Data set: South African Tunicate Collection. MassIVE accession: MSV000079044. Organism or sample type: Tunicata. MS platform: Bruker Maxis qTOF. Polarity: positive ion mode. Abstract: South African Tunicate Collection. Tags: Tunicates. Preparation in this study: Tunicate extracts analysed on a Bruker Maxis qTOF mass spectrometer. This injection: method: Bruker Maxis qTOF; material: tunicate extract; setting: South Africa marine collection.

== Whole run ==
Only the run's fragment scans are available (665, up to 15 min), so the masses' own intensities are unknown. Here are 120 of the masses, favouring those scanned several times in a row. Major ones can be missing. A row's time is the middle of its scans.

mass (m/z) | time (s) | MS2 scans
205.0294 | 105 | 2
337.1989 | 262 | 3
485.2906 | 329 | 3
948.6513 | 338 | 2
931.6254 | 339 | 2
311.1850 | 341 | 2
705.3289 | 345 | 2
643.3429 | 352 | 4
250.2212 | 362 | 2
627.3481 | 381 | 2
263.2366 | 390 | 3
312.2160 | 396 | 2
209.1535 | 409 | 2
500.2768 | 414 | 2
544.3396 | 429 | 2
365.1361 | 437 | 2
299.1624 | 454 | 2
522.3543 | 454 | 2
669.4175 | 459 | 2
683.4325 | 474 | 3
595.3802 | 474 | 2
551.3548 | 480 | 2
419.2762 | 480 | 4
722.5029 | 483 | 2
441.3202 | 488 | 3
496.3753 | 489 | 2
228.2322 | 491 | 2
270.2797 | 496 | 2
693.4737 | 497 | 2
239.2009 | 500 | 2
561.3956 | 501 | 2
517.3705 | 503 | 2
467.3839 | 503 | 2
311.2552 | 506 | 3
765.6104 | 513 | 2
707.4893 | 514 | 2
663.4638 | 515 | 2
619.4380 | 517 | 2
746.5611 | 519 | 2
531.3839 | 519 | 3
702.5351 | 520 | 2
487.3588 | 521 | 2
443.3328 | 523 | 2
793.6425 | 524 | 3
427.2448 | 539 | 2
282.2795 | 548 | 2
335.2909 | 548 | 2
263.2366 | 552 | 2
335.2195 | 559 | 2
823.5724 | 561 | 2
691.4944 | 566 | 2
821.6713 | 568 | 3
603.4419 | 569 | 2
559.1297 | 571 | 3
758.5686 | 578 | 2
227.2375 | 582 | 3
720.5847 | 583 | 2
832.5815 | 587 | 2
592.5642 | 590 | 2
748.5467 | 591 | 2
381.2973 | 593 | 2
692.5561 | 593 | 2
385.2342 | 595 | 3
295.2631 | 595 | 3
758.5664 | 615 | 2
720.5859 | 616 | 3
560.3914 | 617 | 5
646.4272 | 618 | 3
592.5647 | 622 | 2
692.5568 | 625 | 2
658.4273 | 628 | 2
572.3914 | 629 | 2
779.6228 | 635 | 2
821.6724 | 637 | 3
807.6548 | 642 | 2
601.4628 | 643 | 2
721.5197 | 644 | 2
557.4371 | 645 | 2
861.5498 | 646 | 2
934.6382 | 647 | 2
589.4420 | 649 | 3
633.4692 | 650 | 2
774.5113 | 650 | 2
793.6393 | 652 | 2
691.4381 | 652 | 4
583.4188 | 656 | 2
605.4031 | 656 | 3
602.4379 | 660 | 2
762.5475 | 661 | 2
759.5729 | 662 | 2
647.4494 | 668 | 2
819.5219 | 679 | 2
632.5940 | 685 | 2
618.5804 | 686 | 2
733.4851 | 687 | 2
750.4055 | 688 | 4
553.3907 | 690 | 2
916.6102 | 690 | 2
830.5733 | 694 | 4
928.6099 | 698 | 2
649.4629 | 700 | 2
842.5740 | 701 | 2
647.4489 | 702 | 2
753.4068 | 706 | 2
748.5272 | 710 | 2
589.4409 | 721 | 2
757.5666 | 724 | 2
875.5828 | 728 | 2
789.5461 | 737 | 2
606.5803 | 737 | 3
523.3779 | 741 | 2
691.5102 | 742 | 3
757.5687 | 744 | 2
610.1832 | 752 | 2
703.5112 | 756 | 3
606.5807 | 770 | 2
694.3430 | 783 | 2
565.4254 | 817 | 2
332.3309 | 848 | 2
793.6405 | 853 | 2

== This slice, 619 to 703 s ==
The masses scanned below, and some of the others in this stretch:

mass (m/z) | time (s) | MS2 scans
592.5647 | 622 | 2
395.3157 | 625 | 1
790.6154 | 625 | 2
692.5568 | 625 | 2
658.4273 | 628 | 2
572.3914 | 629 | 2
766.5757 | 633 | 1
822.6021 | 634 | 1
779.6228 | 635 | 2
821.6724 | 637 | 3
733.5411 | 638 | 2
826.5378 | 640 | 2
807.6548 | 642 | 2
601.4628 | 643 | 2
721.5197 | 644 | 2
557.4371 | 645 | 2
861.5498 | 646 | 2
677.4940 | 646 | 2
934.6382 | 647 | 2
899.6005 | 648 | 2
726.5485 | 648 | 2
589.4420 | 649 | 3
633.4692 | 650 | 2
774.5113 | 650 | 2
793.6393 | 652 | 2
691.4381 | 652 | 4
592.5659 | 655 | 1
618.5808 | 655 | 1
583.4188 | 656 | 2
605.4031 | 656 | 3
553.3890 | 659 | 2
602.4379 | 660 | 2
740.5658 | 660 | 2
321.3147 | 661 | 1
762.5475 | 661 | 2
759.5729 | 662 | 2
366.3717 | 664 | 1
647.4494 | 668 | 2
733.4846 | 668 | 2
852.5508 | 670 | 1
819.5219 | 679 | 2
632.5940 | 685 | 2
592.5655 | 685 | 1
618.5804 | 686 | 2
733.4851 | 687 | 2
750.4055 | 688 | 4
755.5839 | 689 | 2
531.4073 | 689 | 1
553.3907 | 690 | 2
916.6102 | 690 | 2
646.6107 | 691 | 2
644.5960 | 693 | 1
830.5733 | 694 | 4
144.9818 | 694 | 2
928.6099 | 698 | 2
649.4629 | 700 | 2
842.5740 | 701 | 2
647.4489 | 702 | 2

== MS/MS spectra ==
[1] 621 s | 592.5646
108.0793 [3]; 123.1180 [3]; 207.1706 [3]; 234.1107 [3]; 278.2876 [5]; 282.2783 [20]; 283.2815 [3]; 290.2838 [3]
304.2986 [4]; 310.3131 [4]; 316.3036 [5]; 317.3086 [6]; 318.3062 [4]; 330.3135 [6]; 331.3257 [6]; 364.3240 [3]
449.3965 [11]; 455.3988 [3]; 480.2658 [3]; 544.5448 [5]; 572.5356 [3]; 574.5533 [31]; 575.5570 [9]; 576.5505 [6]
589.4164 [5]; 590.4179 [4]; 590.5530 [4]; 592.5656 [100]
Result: Assigned product ions: 574.5533 C38H72NO2+, 544.5448 C37H70NO+, 449.3965 C29H53O3+, 282.2783 C18H36NO+. Ion formula probably C38H74NO3+.

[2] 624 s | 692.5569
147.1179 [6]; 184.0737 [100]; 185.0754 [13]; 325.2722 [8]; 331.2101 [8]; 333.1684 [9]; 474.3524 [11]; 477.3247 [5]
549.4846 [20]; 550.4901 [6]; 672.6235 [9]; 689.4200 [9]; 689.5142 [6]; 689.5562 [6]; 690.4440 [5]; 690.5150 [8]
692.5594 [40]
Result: Assigned ions: 325.2722 C20H37O3+, 184.0737 C5H15NO4P+, 147.1179 C11H15+. Lipid: PC O-30:0 (C38H78NO7P, [M+H]+).

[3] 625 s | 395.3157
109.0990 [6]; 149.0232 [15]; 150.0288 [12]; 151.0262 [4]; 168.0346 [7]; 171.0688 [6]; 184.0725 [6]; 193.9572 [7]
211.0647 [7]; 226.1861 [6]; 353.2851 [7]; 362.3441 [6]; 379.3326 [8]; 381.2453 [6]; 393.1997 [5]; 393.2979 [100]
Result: Ion formula probably C24H43O4+. This scan alone may not settle the call.

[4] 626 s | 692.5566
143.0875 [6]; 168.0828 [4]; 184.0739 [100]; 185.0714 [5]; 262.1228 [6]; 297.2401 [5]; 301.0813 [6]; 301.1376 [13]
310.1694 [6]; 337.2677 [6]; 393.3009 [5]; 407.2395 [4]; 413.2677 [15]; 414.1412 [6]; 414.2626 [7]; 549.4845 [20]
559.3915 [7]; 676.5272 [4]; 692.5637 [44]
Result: Assigned product ions: 414.2626 C18H41NO7P+, 413.2677 C19H42O7P+, 184.0739 C5H15NO4P+. Lipid: PC O-30:0 (C38H78NO7P, [M+H]+). Sum composition; the individual chains are not resolved.

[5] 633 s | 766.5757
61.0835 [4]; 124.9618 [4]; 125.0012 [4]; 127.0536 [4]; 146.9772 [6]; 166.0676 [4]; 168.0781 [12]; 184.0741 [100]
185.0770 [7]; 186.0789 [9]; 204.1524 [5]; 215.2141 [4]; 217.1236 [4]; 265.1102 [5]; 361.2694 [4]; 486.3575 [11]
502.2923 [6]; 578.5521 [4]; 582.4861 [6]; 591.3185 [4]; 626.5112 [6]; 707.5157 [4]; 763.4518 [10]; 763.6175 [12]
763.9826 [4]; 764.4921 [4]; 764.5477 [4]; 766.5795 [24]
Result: Assigned product ions: 502.2923 C25H45NO7P+, 184.0741 C5H15NO4P+, 168.0781 C5H15NO3P+. Composition C44H81NO7P+; not identified further.

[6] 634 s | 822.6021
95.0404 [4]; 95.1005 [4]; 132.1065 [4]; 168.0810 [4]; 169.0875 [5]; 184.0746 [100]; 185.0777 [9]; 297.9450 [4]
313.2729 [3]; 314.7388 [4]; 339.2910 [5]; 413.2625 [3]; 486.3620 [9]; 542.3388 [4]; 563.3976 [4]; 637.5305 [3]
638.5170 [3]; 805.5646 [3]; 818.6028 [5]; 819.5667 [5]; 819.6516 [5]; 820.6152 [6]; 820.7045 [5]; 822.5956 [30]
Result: Assigned ions: 339.2910 C21H39O3+, 169.0875 C9H13O3+. Composition C47H85NO8P+; not identified further.

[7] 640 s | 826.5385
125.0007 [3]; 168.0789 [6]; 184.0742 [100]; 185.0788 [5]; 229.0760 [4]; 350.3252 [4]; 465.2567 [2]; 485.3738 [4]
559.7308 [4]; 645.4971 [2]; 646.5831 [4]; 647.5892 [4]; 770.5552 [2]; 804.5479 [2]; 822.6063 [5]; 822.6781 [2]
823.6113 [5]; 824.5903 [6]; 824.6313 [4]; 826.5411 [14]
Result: phosphatidylcholine; PC 40:10; C48H76NO8P; [M+H]+. Only the total of carbons and double bonds is known.

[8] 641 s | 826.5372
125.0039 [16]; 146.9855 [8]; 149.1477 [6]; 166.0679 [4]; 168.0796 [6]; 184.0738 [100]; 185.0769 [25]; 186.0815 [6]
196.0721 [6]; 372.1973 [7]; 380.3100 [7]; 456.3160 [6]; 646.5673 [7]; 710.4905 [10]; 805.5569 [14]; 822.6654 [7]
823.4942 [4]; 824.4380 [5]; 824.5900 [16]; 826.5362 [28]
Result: Peaks explained: 710.4905 C43H69NO5P+, 184.0738 C5H15NO4P+, 168.0796 C5H15NO3P+, 146.9855 C4H4O4P+. Likely formula C48H76NO8P ([M+H]+, ion C48H77NO8P+). Class: Glycerophospholipids.

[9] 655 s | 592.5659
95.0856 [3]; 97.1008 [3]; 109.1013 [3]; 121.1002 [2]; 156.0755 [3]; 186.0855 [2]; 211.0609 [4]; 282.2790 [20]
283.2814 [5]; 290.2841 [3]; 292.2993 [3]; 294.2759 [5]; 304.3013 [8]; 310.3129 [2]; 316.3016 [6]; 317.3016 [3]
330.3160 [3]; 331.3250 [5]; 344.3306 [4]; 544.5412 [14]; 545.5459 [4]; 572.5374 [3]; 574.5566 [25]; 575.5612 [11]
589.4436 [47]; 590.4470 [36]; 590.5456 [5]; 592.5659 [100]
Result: Mass differences fit H2O to 574.5566. Assigned product ions: 574.5566 C38H72NO2+, 316.3016 C22H38N+, 304.3013 C21H38N+, 290.2841 C20H36N+, 282.2790 C18H36NO+, 97.1008 C7H13+. Ion formula probably C38H74NO3+.

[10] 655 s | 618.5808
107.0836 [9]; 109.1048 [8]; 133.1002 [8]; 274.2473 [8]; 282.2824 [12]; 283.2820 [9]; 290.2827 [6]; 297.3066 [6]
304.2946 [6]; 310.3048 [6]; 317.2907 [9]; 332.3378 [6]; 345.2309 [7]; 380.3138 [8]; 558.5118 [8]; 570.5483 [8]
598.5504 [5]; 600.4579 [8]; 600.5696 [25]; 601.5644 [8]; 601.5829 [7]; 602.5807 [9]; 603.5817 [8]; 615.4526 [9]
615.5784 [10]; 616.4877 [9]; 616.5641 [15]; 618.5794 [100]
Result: Mass differences fit H2O to 600.5696. Peaks explained: 600.5696 C40H74NO2+, 380.3138 C23H42NO3+. Ion formula probably C40H76NO3+.

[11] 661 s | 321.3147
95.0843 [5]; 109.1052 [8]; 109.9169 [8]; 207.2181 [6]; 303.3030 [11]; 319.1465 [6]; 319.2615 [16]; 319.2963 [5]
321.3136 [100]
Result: Ion formula probably C22H41O+.

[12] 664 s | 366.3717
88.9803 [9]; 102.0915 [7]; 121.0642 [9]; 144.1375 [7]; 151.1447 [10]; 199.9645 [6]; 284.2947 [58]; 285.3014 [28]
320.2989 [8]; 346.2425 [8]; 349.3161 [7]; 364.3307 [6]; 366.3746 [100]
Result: Peaks explained: 284.2947 C18H38NO+, 144.1375 C8H18NO+, 102.0915 C5H12NO+. Likely formula C24H47NO ([M+H]+, ion C24H48NO+).

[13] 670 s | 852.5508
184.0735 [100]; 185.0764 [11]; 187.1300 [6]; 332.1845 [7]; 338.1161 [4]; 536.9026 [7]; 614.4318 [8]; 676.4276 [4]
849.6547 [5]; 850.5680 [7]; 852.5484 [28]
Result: [M+H]+ of PC 42:11, C50H78NO8P (rule-based lipid annotation).

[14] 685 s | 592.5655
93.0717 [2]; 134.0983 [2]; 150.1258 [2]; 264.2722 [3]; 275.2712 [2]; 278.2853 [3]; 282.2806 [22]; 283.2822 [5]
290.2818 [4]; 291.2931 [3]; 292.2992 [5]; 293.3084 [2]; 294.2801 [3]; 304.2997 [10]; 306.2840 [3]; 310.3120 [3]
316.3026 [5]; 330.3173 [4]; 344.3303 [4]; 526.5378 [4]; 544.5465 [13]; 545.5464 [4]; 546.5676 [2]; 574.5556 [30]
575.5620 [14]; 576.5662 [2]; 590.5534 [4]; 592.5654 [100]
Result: Mass differences fit H2O to 574.5556. Assigned ions: 574.5556 C38H72NO2+, 544.5465 C37H70NO+, 282.2806 C18H36NO+. Likely formula C38H73NO3 ([M+H]+, ion C38H74NO3+).

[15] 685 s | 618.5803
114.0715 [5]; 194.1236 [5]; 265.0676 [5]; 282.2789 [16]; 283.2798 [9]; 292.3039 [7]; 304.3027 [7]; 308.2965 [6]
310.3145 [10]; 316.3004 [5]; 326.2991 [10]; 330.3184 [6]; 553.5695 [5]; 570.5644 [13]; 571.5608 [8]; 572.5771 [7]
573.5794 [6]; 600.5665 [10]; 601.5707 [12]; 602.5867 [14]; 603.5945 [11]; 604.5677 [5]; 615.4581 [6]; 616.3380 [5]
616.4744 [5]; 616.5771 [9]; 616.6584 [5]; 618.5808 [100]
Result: Mass differences fit CH2O2 to 572.5771. Assigned ions: 572.5771 C39H74NO+, 570.5644 C39H72NO+, 330.3184 C23H40N+, 308.2965 C20H38NO+, 304.3027 C21H38N+, 282.2789 C18H36NO+. Ion formula probably C40H76NO3+.

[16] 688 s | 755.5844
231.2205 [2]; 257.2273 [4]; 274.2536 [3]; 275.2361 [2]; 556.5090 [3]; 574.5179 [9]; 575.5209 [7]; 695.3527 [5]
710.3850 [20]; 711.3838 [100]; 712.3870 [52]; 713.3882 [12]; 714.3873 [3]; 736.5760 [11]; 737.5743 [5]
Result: Ion formula probably C43H80NO9+. What was isolated is the M+1 isotope of that ion.

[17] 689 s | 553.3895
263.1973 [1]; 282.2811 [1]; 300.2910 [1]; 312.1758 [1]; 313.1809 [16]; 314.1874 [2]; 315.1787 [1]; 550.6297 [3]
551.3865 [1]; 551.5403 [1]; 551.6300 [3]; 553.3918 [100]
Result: Assigned product ions: 313.1809 C15H30NaO3S+, 263.1973 C15H28NaO2+. Ion formula probably C30H58NaO5S+.
Possible structures for C30H58O5S [M+Na]+ (probability):
Didodecyl 3,3'-sulphinylbispropionate, CCCCCCCCCCCCOC(=O)CC[S+]([O-])CCC(=O)OCCCCCCCCCCCC: 37%
other: 63%

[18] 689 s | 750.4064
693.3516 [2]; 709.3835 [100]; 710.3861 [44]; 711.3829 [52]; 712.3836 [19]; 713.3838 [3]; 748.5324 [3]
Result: Ranked ion formulas (unconfirmed): C39H60NO13+, score 0.15. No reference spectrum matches.

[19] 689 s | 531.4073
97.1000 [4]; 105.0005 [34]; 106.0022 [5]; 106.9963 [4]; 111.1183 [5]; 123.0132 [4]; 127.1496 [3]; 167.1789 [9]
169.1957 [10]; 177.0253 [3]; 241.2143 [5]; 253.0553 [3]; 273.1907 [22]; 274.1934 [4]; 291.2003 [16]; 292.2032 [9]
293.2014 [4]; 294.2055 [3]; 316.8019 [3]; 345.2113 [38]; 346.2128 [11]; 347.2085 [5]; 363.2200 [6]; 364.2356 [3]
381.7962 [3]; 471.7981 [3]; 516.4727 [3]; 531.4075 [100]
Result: Fragments: 345.2113 C18H33O4S+, 291.2003 C15H31O3S+, 273.1907 C15H29O2S+, 169.1957 C12H25+, 167.1789 C12H23+, 105.0005 C3H5O2S+. C30H58O5S, [M+H]+: CCCCCCCCCCCCOC(=O)CCSCCC(=O)OCCCCCCC(O)CCCCC or an isomer (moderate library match). Chain isomers are possible.

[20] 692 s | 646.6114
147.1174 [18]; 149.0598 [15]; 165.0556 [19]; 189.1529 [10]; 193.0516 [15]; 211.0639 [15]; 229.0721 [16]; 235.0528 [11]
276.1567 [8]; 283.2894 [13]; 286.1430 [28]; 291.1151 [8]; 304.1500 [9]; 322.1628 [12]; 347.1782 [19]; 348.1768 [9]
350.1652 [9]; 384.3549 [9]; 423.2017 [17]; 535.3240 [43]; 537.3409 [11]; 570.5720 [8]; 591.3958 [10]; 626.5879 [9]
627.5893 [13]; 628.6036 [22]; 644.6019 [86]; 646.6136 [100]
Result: Mass differences fit H2O to 628.6036. Low-mass fragments fit 147.1174 C11H15+. No confident formula. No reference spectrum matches.

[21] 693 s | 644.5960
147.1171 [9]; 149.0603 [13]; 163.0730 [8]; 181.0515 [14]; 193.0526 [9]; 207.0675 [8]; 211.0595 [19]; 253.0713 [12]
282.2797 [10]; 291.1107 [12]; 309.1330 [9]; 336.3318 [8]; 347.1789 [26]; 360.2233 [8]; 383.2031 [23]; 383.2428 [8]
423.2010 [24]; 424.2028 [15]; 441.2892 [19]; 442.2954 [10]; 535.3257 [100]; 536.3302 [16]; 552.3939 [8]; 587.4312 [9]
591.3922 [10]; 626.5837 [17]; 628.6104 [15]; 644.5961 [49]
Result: Mass differences fit H2O to 626.5837. Low-mass fragments fit 147.1171 C11H15+. No confident formula. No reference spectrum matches.

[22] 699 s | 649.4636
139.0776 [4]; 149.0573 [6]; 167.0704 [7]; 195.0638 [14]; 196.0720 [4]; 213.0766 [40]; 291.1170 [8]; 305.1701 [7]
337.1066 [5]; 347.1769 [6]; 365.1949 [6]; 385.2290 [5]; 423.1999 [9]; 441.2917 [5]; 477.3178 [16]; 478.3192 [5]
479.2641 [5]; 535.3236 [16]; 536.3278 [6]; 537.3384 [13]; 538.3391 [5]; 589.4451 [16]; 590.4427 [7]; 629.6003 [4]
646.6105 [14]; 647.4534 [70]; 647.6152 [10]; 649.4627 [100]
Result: Mass differences fit C2H4O2 to 589.4451. No confident formula. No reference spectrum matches.

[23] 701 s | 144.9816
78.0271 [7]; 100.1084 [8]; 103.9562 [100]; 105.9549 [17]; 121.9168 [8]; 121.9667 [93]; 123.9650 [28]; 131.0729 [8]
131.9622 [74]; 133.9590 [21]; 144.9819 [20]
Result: Likely inorganic or metal-containing ion.

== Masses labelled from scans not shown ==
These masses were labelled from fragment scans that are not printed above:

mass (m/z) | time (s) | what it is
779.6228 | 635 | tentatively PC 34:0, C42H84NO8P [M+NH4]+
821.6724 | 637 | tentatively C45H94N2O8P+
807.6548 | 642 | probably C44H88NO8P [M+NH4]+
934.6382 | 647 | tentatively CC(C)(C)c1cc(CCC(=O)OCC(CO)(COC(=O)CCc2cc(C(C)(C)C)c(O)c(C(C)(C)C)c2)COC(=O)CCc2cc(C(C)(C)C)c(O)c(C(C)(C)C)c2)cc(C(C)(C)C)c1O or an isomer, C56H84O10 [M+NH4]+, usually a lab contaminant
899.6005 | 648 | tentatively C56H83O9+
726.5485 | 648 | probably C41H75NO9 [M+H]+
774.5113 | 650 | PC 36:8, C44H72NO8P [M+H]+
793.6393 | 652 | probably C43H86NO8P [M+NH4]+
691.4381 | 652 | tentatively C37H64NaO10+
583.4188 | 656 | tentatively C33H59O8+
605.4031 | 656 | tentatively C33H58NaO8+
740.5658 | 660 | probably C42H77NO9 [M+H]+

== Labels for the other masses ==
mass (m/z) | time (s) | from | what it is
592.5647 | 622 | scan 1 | tentatively C38H74NO3+
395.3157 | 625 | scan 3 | tentatively C24H43O4+
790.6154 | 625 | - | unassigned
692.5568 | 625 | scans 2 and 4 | PC O-30:0, C38H78NO7P [M+H]+
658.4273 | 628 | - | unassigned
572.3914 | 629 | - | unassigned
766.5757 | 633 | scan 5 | C44H81NO7P+
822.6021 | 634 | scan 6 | C47H85NO8P+
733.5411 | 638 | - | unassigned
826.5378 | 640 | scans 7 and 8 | PC 40:10, C48H76NO8P [M+H]+
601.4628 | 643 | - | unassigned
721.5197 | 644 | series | likely an ethoxylated polymer, in a series 44.026 Da apart in neutral mass
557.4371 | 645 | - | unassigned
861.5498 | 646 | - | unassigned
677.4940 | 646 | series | likely an ethoxylated polymer, in a series 44.026 Da apart in neutral mass
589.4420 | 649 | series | likely an ethoxylated polymer, in a series 44.026 Da apart in neutral mass
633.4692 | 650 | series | likely an ethoxylated polymer, in a series 44.026 Da apart in neutral mass
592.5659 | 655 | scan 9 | tentatively C38H74NO3+
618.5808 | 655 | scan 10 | tentatively C40H76NO3+
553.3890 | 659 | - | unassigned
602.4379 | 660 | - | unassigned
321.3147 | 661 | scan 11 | tentatively C22H41O+
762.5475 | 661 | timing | probably [M+Na]+ of the molecule that gives 740.5658 (C42H77NO9)
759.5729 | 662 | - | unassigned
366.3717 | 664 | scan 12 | probably C24H47NO [M+H]+
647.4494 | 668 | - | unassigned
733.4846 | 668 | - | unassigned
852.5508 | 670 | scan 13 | PC 42:11, C50H78NO8P [M+H]+
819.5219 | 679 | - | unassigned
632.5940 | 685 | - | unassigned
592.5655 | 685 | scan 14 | probably C38H73NO3 [M+H]+
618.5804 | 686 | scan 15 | tentatively C40H76NO3+
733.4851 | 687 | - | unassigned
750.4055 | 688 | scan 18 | unassigned
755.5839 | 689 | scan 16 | perhaps an isotope peak of C43H80NO9+
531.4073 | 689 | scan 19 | tentatively CCCCCCCCCCCCOC(=O)CCSCCC(=O)OCCCCCCC(O)CCCCC or an isomer, C30H58O5S [M+H]+, usually a lab contaminant
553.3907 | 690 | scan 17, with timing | probably [M+Na]+ of the molecule that gives 531.4073 (tentatively CCCCCCCCCCCCOC(=O)CCSCCC(=O)OCCCCCCC(O)CCCCC or an isomer), usually a lab contaminant
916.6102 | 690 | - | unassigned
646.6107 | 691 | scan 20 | unassigned
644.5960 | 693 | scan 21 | unassigned
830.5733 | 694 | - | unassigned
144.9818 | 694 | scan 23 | probably an inorganic or metal-containing ion
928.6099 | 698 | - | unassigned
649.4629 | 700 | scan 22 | unassigned
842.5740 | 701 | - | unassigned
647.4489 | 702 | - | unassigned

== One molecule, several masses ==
- At 660 s, 2 masses probably come from one molecule, C42H77NO9: 740.5658 [M+H]+ and 762.5475 [M+Na]+.
- At 689 s, 2 masses probably come from one molecule, tentatively CCCCCCCCCCCCOC(=O)CCSCCC(=O)OCCCCCCC(O)CCCCC or an isomer (C30H58O5S), usually a lab contaminant: 531.4073 [M+H]+ and 553.3907 [M+Na]+.